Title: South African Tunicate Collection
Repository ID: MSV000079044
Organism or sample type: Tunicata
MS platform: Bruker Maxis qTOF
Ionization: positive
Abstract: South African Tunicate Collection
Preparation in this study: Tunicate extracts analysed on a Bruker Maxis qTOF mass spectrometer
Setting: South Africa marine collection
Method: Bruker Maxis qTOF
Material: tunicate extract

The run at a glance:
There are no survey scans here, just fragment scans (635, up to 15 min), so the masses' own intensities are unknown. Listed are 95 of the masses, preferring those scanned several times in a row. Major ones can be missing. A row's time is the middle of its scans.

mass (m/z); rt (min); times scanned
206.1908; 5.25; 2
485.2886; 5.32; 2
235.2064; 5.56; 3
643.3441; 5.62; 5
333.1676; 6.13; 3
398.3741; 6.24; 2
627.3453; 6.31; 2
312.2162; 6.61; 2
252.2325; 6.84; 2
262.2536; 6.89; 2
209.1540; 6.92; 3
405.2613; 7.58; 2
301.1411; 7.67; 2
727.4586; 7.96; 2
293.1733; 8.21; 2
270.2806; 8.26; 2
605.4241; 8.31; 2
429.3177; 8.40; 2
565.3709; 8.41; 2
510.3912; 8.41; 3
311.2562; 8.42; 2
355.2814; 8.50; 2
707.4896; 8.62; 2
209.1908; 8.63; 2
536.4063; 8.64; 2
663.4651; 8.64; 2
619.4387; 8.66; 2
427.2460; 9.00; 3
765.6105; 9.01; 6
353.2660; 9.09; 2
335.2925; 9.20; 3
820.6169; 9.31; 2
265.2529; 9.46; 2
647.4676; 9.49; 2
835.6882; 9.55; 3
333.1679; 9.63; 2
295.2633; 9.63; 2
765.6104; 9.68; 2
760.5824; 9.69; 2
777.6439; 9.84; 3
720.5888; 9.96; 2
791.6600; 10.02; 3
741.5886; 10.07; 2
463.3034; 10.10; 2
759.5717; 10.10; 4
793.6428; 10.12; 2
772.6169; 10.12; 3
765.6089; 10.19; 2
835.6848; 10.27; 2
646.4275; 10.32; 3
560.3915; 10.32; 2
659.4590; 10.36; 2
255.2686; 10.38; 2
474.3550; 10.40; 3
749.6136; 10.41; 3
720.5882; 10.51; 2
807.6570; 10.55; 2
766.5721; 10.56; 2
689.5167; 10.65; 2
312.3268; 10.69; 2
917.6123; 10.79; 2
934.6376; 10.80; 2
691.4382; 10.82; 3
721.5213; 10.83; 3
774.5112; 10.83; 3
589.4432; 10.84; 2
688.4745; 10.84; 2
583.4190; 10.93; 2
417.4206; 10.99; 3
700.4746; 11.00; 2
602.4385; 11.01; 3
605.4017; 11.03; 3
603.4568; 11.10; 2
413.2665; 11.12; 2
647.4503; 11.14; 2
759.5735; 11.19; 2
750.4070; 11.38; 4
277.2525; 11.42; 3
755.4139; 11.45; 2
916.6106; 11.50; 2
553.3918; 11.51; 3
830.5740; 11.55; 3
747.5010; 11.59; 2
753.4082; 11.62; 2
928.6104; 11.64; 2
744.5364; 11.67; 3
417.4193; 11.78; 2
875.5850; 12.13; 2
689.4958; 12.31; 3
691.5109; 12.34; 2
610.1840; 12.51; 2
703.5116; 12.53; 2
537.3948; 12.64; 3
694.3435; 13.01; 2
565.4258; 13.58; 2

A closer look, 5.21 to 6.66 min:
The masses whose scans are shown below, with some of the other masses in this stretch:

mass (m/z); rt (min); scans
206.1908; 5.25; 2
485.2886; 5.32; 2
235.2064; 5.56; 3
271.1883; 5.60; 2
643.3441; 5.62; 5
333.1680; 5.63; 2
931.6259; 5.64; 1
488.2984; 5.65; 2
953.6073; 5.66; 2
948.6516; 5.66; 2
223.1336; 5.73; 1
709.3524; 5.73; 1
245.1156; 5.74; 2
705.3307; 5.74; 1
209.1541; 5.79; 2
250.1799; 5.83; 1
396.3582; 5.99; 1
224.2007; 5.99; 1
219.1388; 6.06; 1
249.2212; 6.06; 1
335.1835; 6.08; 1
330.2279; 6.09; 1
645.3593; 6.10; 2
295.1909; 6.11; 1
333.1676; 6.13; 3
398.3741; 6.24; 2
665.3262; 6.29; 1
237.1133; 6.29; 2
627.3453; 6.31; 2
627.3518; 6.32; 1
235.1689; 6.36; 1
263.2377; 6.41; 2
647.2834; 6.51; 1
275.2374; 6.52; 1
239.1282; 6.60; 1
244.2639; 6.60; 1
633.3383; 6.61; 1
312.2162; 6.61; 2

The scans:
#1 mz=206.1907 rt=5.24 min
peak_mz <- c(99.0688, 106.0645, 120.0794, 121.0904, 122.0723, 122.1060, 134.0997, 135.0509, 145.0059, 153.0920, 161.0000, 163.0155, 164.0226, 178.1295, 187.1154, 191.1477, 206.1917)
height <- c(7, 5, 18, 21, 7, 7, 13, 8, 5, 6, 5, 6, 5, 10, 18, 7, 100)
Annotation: Likely formula C14H23N ([M+H]+, ion C14H24N+).

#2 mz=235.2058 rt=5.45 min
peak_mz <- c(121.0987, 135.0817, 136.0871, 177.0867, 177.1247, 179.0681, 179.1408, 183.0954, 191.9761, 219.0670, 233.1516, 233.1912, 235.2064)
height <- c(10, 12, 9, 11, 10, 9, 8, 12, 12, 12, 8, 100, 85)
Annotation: Small ions: 135.0817 C9H11O+. Tentative formulas, best first: C16H27O+ 0.35. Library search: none.

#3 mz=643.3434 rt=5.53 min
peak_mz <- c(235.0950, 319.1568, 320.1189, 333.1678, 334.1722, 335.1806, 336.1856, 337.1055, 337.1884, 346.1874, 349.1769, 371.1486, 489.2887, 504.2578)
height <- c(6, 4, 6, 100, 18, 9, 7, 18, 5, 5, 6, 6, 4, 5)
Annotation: Tentative formulas, best first: C29H56O13P+ 0.09. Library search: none.

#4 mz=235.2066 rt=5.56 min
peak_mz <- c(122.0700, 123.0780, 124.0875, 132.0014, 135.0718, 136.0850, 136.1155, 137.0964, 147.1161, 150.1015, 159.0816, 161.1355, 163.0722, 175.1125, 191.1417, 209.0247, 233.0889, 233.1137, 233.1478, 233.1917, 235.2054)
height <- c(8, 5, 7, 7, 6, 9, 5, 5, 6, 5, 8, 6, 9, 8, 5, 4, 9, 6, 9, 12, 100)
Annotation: Ion formula probably C16H27O+. This scan alone may not settle the call.

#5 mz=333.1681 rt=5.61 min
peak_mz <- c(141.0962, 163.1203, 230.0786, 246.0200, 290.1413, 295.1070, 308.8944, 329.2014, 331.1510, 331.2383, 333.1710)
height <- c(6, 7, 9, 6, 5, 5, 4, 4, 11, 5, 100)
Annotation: Ion formula probably C17H26NaO5+. Another ion of the same compound would help confirm this.

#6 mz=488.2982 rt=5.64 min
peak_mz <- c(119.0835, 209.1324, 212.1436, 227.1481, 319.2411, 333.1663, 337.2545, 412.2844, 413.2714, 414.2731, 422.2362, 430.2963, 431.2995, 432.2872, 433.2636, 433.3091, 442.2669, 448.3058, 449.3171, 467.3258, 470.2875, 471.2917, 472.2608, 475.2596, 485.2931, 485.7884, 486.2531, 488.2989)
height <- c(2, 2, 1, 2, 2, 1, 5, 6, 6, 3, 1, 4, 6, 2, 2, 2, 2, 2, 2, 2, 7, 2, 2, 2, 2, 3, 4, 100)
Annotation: Assigned product ions: 470.2875 C26H41NNaO5+, 413.2714 C26H37O4+, 337.2545 C24H33O+, 333.1663 C17H26NaO5+, 212.1436 C15H18N+, 209.1324 C16H17+. glycocholic acid, CC(CCC(=O)NCC(=O)O)C1CCC2C3C(O)CC4CC(O)CCC4(C)C3CC(O)C12C or a close isomer (C26H43NO6, [M+Na]+). Confidence 0.93. Likely class: Steroids and steroid derivatives.
Possible structures for C26H43NO6 [M+Na]+ (probability): glycocholic acid, CC(CCC(=O)NCC(=O)O)C1CCC2C3C(O)CC4CC(O)CCC4(C)C3CC(O)C12C (0.16) | CC(CCC(=O)NCC(=O)O)C1CCC2C3(O)CCC4CC(O)CCC4(C)C3CC(O)C12C (0.08) | CC(CCC(=O)O)C1CCC2C3C(O)CC4CC(OC(=O)CN)CCC4(C)C3CC(O)C12C (0.05) | CC(CCC(=O)NCC(=O)O)C1CCC2C3CC(O)C4CC(O)CCC4(C)C3CC(O)C12C (0.04) | other (0.67)

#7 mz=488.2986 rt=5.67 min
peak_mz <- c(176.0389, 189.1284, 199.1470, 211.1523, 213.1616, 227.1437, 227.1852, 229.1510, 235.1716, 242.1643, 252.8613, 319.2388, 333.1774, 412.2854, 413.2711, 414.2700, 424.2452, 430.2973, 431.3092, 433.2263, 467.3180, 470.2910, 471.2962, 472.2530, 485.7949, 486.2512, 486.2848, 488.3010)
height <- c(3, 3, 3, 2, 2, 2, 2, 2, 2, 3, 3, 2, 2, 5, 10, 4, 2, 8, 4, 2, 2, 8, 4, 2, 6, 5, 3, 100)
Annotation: The ion is C26H43NNaO6+. Confidence 0.99. Likely class: Steroids and steroid derivatives.

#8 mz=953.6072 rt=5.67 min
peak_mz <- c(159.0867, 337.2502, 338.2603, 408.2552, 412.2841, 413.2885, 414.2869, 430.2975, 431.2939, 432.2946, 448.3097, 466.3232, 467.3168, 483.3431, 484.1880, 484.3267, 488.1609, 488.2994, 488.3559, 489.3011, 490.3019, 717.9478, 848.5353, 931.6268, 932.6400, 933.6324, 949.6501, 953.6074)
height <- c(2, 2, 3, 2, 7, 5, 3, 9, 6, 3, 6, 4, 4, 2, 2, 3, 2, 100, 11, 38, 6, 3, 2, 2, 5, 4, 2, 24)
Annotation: Elutes with scan 6, and together they fit one molecule, C26H43NO6, as [M+Na]+ there and [2M+Na]+ here. The ion is then C52H86N2NaO12+.

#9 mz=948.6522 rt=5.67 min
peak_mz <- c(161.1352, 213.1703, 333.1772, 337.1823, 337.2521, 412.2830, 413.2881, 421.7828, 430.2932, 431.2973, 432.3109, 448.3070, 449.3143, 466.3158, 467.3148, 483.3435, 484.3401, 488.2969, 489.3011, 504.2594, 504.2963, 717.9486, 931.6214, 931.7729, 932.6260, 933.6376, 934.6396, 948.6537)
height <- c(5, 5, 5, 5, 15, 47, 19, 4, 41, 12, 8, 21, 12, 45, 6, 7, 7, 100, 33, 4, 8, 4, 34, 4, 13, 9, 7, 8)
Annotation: Appears at about the same time as scan 6, and together they fit one molecule, C26H43NO6, as [M+Na]+ there and [2M+NH4]+ here. Tentatively glycocholic acid, CC(CCC(=O)NCC(=O)O)C1CCC2C3C(O)CC4CC(O)CCC4(C)C3CC(O)C12C or a related isomer (C26H43NO6, [2M+NH4]+). Confidence 0.53. Likely class: Steroids and steroid derivatives. Another ion of the same compound would help confirm this.

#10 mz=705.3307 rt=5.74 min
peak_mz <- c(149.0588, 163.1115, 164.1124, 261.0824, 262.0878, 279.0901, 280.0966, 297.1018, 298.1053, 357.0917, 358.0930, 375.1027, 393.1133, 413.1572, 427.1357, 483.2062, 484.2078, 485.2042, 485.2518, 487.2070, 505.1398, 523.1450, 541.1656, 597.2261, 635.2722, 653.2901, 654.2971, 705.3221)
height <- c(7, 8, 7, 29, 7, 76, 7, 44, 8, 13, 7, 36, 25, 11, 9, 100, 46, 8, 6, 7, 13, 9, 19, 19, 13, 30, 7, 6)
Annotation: Fragments: 635.2722 C38H32FN8O+, 597.2261 C37H30FN4O3+, 261.0824 C17H10FN2+. C39H42FN8O4+ fits the precursor's mass; [M+H]+ of C39H41FN8O4. Structure not assigned.

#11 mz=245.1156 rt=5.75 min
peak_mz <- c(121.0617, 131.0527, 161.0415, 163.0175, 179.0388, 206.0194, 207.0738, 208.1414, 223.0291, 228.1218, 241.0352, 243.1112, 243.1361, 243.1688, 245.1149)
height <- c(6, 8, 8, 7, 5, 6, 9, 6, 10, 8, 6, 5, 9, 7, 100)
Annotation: Ion formula probably C13H18NaO3+. This scan alone may not settle the call.

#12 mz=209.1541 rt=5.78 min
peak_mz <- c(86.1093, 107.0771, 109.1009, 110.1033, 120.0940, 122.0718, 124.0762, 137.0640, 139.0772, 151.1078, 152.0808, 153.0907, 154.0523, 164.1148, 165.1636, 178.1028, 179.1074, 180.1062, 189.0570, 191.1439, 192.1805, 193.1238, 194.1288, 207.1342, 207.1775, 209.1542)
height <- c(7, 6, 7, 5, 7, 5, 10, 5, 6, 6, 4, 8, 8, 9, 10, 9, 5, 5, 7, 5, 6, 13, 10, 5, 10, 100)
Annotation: Losses from the precursor: H2O to 191.1439, CO2 to 165.1636. Assigned ions: 193.1238 C12H17O2+, 165.1636 C12H21+, 153.0907 C9H13O2+. The ion is C13H21O2+.

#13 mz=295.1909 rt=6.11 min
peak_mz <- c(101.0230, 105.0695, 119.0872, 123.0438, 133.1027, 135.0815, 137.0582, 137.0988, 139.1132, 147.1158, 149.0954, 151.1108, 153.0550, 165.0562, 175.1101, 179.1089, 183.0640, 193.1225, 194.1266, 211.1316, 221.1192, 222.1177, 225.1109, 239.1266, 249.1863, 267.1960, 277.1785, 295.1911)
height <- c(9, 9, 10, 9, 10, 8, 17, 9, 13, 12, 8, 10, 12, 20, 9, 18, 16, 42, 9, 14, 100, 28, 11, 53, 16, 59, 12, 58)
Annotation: The ion is C17H27O4+. Confidence 0.99.

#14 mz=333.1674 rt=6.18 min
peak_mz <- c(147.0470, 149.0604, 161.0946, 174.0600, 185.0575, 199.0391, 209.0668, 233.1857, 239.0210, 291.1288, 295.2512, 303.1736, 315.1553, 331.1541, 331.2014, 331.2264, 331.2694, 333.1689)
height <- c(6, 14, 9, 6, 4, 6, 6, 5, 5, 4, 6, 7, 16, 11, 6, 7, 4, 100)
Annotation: Ion formula probably C17H26NaO5+. Another ion of the same compound would help confirm this.

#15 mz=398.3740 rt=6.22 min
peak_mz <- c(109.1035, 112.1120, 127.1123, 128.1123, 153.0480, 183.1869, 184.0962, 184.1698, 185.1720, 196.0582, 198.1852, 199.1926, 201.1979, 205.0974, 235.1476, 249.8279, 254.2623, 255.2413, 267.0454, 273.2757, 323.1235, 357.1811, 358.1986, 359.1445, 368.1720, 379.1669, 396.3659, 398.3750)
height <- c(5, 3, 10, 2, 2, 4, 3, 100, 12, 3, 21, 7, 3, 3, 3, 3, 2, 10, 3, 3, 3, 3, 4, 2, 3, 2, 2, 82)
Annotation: Tentative formulas, best first: C23H48N3O2+ 0.40. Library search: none.

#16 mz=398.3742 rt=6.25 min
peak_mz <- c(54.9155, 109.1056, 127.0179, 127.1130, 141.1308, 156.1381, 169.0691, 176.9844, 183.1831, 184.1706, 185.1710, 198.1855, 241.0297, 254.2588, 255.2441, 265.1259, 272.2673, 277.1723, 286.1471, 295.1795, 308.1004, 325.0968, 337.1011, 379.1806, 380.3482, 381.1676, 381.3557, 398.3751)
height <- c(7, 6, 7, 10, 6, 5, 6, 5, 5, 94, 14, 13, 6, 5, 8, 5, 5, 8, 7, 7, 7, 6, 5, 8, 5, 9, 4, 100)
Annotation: Small ions: 127.1130 C8H15O+. Tentative formulas, best first: C23H48N3O2+ 0.14. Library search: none.

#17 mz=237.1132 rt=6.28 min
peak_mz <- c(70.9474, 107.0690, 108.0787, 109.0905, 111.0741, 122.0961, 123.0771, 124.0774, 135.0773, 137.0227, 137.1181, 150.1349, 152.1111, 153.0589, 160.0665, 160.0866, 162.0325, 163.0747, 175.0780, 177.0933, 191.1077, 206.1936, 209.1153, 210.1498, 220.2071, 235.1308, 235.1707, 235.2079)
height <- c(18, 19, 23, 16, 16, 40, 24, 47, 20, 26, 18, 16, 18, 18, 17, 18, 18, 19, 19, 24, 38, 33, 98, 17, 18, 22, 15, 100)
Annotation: Losses from the precursor: CH2O2 to 191.1077, C2H4O2 to 177.0933. Ion formula probably C13H17O4+. This scan alone may not settle the call. Much of the strong signal is not assigned to this ion.

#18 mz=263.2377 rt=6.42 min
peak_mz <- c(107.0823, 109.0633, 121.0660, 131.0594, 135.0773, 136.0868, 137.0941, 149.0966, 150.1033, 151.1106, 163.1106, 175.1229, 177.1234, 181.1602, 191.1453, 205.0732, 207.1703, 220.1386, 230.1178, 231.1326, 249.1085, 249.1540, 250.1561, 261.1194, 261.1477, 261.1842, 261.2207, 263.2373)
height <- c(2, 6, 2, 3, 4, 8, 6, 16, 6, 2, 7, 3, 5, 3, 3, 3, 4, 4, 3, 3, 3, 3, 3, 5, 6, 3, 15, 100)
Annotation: Ion formula probably C18H31O+.

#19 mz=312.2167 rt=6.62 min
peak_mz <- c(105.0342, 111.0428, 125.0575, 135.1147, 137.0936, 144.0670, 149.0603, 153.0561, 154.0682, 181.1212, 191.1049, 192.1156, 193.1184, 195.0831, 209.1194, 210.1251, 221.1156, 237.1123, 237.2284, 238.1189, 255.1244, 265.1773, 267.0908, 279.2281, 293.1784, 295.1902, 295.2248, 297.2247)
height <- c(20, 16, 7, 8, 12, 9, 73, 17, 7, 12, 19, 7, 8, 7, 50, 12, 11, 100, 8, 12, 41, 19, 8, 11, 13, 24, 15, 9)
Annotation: Losses from the precursor: NH3 to 295.1902. Peaks explained: 295.1902 C17H27O4+, 209.1194 C12H17O3+, 149.0603 C9H9O2+. Likely formula C17H26O4 ([M+NH4]+, ion C17H30NO4+).

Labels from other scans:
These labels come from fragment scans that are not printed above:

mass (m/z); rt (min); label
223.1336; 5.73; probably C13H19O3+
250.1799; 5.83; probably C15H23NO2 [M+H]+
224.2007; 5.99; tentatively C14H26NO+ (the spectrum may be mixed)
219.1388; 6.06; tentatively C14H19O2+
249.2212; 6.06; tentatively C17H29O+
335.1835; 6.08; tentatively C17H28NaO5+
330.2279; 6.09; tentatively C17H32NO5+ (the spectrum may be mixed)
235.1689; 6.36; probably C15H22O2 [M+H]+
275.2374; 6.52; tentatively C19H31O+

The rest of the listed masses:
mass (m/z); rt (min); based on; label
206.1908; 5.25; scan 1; probably C14H23N [M+H]+
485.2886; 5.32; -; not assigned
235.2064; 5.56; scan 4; tentatively C16H27O+
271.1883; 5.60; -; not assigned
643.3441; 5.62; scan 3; not assigned
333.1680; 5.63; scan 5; tentatively C17H26NaO5+
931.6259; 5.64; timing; probably [2M+H]+ of the molecule that gives 488.2984 (glycocholic acid or an isomer)
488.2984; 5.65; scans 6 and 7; glycocholic acid or an isomer, C26H43NO6 [M+Na]+
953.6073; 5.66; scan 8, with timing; probably [2M+Na]+ of the molecule that gives 488.2984 (glycocholic acid or an isomer)
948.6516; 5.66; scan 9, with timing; probably [2M+NH4]+ of the molecule that gives 488.2984 (glycocholic acid or an isomer)
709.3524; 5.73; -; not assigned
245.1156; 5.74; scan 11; tentatively C13H18NaO3+
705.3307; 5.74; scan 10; probably C39H41FN8O4 [M+H]+
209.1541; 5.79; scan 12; probably C13H21O2+
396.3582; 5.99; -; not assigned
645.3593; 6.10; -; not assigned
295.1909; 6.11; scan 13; C17H27O4+
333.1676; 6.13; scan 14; tentatively C17H26NaO5+
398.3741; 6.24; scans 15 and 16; not assigned
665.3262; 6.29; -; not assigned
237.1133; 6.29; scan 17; tentatively C13H17O4+ (the spectrum may be mixed)
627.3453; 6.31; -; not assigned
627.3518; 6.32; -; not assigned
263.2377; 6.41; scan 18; tentatively C18H31O+
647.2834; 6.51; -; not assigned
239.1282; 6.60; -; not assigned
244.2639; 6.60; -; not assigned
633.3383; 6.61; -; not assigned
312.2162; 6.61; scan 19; probably C17H26O4 [M+NH4]+

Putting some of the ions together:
- At 5.65 min, 4 masses probably come from one molecule, glycocholic acid or an isomer (C26H43NO6): 488.2984 [M+Na]+, 931.6259 [2M+H]+, 953.6073 [2M+Na]+ and 948.6516 [2M+NH4]+.